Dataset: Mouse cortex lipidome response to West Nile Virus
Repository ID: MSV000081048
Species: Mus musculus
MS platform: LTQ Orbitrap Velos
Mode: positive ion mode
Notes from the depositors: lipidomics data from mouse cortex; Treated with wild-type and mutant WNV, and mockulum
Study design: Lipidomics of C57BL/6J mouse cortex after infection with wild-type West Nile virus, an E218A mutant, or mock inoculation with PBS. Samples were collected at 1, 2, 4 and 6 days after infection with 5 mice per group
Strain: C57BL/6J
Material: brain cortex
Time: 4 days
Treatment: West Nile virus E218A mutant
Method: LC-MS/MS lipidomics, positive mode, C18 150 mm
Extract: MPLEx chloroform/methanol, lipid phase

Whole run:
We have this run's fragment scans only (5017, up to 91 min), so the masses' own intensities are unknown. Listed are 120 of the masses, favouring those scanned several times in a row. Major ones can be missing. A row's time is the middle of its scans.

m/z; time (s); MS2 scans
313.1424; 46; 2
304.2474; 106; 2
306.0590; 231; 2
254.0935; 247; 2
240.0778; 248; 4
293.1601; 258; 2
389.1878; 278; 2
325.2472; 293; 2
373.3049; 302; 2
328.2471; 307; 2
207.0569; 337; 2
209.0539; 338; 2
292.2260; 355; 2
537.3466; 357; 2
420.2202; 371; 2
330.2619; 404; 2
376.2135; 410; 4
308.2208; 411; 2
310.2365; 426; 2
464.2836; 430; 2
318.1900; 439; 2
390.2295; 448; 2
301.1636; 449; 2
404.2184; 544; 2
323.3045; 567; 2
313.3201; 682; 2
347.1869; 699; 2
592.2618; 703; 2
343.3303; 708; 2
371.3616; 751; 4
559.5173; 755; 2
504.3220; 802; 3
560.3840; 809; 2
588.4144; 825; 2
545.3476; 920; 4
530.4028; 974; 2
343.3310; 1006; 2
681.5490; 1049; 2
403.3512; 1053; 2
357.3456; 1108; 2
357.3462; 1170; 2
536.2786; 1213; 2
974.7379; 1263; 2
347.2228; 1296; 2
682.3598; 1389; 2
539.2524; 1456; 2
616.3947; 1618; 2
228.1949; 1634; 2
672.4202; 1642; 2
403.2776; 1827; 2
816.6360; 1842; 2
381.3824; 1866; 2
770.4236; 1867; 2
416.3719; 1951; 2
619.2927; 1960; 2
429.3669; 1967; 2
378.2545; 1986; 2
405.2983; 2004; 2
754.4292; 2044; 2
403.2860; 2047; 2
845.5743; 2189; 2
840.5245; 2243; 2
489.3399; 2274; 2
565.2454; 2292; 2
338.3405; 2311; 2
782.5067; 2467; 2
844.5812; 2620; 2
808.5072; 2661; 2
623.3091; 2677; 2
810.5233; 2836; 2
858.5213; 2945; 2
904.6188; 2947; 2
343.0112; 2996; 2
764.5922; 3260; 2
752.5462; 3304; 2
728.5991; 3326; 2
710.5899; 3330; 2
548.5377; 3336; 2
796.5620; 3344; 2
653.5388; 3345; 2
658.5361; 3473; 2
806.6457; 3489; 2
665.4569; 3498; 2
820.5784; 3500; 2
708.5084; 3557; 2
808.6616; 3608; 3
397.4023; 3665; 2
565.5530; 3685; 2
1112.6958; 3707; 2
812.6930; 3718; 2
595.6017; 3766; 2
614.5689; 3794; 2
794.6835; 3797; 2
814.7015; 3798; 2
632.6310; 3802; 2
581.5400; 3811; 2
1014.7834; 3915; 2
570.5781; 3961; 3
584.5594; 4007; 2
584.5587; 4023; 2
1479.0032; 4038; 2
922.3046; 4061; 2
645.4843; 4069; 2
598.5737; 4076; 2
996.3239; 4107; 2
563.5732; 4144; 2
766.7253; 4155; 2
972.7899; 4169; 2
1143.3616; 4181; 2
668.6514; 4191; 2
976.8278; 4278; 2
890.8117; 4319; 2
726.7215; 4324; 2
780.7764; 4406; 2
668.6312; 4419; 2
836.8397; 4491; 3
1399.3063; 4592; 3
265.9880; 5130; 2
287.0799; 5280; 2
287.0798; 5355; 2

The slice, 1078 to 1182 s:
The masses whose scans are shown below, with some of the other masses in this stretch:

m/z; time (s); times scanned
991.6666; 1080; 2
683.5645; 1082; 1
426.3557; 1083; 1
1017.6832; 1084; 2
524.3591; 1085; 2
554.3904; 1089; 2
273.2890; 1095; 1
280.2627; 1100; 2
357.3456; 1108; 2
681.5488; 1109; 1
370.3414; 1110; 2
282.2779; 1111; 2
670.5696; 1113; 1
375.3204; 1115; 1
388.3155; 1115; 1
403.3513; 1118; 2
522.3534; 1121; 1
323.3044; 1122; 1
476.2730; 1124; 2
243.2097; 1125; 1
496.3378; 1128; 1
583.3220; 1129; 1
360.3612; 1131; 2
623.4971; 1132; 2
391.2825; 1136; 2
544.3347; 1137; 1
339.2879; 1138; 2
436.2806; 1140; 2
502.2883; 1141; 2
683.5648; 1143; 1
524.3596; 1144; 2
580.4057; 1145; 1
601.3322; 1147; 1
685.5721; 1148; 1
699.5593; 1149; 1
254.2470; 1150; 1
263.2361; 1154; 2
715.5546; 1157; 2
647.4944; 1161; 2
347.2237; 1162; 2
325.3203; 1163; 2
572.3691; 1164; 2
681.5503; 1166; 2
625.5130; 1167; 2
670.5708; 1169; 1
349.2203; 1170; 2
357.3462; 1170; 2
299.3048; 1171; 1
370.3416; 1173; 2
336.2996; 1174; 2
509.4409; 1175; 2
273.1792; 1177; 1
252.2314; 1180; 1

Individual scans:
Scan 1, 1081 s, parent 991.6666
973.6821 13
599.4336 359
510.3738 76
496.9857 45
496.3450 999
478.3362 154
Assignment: Tentative composition C48H101N2O14P2+. Confidence 0.82. Likely class: Glycerophospholipids.
Peak assignments: 599.4336: C30H63O11+

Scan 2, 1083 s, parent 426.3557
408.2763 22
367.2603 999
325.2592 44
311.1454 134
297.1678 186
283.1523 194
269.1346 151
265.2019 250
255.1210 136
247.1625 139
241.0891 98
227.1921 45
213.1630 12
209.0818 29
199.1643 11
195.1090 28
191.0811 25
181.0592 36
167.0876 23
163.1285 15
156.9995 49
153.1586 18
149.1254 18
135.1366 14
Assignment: Tentative composition C25H48NO4+. A better scan would help confirm this.

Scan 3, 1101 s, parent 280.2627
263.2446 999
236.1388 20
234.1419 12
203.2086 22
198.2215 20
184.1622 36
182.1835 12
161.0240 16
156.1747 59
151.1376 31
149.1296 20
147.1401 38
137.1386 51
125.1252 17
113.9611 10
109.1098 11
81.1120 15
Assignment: The ion is C18H34NO+. A better scan would help confirm this. Some main peaks are unassigned, so the spectrum may be mixed.

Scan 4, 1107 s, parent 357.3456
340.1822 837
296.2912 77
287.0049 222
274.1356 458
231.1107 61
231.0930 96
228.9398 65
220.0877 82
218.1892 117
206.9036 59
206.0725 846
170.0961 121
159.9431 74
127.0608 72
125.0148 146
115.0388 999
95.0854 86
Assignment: By mass alone: 115.0388 C5H7O3+, 95.0854 C7H11+.

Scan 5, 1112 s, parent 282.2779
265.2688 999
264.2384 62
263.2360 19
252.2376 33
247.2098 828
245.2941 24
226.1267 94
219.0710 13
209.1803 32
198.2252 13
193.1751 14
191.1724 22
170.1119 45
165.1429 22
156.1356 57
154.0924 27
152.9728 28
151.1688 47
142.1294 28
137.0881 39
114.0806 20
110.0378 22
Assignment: Tentative composition C18H36NO+.

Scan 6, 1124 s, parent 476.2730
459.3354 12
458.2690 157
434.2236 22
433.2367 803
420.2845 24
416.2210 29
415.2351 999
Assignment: Tentative composition C21H44NNaO7P+. A better scan would help confirm this. Some main peaks are unassigned, so the spectrum may be mixed.

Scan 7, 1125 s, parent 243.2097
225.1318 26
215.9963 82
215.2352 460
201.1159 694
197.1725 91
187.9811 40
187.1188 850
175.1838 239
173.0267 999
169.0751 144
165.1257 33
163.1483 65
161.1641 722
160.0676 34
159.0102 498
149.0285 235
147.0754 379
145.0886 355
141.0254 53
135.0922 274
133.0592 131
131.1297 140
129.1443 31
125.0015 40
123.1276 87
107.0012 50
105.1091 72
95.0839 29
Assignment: The ion is C18H27+. A better scan would help confirm this. Some main peaks are unassigned, so the spectrum may be mixed.

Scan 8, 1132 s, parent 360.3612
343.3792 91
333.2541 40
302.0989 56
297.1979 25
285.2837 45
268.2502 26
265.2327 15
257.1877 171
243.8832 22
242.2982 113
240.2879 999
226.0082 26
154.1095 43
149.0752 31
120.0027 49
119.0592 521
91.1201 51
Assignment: The ion is C25H46N+. A better scan would help confirm this.

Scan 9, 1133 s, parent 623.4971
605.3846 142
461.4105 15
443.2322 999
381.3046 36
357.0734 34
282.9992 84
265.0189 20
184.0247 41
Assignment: Tentative composition C36H67N2O6+. This ion alone may not settle the call. Some main peaks are unassigned, so the spectrum may be mixed.

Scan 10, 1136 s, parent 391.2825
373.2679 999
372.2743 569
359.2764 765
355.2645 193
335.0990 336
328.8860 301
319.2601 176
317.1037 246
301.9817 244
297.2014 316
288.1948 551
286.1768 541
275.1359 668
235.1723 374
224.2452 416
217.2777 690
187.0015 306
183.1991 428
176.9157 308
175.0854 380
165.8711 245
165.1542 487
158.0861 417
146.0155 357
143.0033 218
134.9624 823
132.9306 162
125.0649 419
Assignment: Tentative composition C24H39O4+.

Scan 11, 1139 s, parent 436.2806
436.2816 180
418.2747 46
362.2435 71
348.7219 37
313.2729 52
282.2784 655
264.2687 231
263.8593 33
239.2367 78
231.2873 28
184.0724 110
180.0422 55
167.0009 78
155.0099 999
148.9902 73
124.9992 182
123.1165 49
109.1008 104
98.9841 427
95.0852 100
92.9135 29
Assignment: A weak lead: LPE O-16:2, C21H42NO6P, [M+H]+. Confidence 0.67.
Peak assignments: 436.2816: C21H43NO6P+ precursor | 362.2435: C18H37NO4P+ loss of C3H6O2 | 313.2729: C19H37O3+ loss of C2H6NO3P | 282.2784: C18H36NO+ loss of C3H7O5P | 264.2687: C18H34N+ loss of C3H9O6P | 239.2367: C16H31O+ loss of C5H12NO5P | 184.0724: C5H15NO4P+ | 180.0422: C5H11NO4P+ | 155.0099: C3H8O5P+ | 124.9992: C2H6O4P+ | 123.1165: C9H15+ | 109.1008: C8H13+ | 98.9841: H4O4P+ | 95.0852: C7H11+

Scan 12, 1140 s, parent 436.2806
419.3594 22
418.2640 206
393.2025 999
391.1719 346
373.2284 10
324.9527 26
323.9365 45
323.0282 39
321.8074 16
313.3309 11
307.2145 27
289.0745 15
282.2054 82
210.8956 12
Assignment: The ion is C21H43NO6P+. A better scan would help confirm this. Some main peaks are unassigned, so the spectrum may be mixed.

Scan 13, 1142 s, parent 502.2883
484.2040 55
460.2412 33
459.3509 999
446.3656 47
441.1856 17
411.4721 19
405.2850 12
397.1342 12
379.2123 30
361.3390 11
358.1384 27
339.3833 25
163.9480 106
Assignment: The ion is C23H46NNaO7P+. A better scan would help confirm this. Some main peaks are unassigned, so the spectrum may be mixed.

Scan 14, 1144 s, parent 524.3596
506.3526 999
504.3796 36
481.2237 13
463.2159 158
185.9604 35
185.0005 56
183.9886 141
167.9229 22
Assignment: Tentative composition C26H53NO7P+. The selected precursor is its M+2 isotope peak.

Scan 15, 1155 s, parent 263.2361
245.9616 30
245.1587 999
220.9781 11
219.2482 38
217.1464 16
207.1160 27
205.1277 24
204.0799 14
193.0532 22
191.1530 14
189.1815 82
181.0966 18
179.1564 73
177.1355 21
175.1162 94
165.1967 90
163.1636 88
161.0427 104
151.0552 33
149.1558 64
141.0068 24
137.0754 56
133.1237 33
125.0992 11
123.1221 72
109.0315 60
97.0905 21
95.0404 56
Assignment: The ion is C18H31O+. A better scan would help confirm this. Some main peaks are unassigned, so the spectrum may be mixed.

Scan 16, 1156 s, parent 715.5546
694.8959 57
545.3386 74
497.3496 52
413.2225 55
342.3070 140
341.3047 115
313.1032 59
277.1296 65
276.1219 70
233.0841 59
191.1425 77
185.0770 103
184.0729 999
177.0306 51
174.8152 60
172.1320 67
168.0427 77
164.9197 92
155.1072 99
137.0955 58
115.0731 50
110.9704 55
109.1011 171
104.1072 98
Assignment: By mass alone: 109.1011 C8H13+, 104.1072 C5H14NO+.

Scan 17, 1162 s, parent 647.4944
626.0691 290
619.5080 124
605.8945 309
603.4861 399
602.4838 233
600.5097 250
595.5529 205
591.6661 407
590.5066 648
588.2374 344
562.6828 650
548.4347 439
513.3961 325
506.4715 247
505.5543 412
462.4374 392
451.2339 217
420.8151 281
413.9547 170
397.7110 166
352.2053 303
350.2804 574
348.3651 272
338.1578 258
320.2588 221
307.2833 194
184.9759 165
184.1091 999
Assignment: Tentative composition C36H68N2NaO6+. A better scan would help confirm this.

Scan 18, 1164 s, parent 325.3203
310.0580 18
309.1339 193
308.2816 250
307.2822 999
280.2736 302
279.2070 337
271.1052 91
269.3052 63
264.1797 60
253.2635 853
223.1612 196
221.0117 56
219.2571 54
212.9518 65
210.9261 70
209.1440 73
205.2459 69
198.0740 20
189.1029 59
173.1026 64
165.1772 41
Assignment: Tentative composition C20H41N2O+. A better scan would help confirm this.

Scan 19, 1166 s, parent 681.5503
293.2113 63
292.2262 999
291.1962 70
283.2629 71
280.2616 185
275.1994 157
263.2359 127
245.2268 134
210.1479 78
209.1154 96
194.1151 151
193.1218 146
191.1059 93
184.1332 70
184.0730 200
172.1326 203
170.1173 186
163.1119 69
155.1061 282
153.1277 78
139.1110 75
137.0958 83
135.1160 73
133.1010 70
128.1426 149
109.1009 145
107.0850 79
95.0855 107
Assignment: By mass alone: 170.1173 C9H16NO2+, 163.1119 C11H15O+, 153.1277 C10H17O+, 137.0958 C9H13O+, 135.1160 C10H15+, 133.1010 C10H13+, 128.1426 C8H18N+, 109.1009 C8H13+, 107.0850 C8H11+, 95.0855 C7H11+.

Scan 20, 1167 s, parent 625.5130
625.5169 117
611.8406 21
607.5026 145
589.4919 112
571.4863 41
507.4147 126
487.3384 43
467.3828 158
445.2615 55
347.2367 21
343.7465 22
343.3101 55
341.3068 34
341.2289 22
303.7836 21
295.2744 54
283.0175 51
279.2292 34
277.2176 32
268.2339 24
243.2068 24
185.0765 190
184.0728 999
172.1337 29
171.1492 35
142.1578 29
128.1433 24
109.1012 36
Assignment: Losses from the precursor: H2O to 607.5026, 2 H2O to 589.4919.

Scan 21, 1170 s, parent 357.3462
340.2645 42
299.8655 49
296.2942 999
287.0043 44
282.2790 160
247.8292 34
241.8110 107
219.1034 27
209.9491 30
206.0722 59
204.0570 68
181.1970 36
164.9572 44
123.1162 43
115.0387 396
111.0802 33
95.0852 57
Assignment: Tentative composition C21H45N2O2+. A better scan would help confirm this. Confidence 0.69.
Peak assignments: 296.2942: C19H38NO+ loss of C2H7NO | 282.2790: C18H36NO+ loss of C3H9NO | 123.1162: C9H15+ | 95.0852: C7H11+
Chance of each structure for C21H44N2O2 [M+H]+: 3-(hexadecanoylamino)-N,N-dimethylpropan-1-amine oxide, CCCCCCCCCCCCCCCC(=O)NCCC[N+](C)(C)[O-]: 27% | other: 73%

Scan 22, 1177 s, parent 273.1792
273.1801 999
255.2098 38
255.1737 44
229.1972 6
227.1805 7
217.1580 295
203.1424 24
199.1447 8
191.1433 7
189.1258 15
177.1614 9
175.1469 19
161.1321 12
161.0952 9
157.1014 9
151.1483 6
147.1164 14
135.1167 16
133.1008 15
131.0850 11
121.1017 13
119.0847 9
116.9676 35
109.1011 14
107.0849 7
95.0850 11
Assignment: By mass alone: 135.1167 C10H15+.

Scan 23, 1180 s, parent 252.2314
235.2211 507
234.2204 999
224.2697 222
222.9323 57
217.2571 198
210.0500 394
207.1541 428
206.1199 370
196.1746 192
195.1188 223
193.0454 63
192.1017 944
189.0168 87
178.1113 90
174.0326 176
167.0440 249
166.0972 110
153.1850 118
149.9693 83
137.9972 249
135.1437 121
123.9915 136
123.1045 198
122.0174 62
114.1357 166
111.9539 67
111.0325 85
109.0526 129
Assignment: Tentative composition C16H30NO+.

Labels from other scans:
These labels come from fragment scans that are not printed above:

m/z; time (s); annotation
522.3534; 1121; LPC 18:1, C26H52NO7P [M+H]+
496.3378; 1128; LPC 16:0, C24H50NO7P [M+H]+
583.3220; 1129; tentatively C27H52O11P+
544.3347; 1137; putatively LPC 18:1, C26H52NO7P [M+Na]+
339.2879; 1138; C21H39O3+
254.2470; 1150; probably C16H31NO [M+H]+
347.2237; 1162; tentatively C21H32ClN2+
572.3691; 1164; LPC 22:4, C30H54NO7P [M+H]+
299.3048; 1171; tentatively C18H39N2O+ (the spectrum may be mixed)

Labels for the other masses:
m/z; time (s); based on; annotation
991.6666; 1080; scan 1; tentatively C48H101N2O14P2+
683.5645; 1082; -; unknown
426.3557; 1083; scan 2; tentatively C25H48NO4+
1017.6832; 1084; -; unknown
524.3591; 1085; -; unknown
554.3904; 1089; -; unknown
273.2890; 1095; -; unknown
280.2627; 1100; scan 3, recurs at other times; probably C18H34NO+ (the spectrum may be mixed) (perhaps background, or a peak's tail)
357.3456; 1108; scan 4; unknown
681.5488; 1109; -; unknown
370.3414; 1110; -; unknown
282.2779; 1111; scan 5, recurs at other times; tentatively C18H36NO+ (perhaps background, or a peak's tail)
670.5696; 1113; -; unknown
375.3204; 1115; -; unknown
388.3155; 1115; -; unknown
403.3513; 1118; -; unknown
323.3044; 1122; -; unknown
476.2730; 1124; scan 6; tentatively C21H44NNaO7P+ (the spectrum may be mixed)
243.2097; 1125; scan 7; probably C18H27+ (the spectrum may be mixed)
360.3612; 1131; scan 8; probably C25H46N+
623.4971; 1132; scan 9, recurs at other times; tentatively C36H67N2O6+ (the spectrum may be mixed) (perhaps background, or a peak's tail)
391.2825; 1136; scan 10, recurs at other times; tentatively C24H39O4+ (perhaps background, or a peak's tail)
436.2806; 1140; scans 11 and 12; tentatively LPE O-16:2, C21H42NO6P [M+H]+
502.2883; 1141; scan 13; probably C23H46NNaO7P+ (the spectrum may be mixed)
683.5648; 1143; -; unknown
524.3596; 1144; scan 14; perhaps an isotope peak of C26H53NO7P+
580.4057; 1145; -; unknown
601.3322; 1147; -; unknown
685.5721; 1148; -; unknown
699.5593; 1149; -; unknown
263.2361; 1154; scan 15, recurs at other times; probably C18H31O+ (the spectrum may be mixed) (perhaps background, or a peak's tail)
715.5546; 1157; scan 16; unknown
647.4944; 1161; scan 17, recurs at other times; tentatively C36H68N2NaO6+ (perhaps background, or a peak's tail)
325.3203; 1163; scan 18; tentatively C20H41N2O+
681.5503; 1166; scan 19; unknown
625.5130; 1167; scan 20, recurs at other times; unknown (perhaps background, or a peak's tail)
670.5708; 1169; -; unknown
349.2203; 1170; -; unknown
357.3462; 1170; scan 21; tentatively C21H45N2O2+
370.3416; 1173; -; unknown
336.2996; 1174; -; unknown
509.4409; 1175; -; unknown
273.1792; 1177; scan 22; unknown
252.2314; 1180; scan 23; tentatively C16H30NO+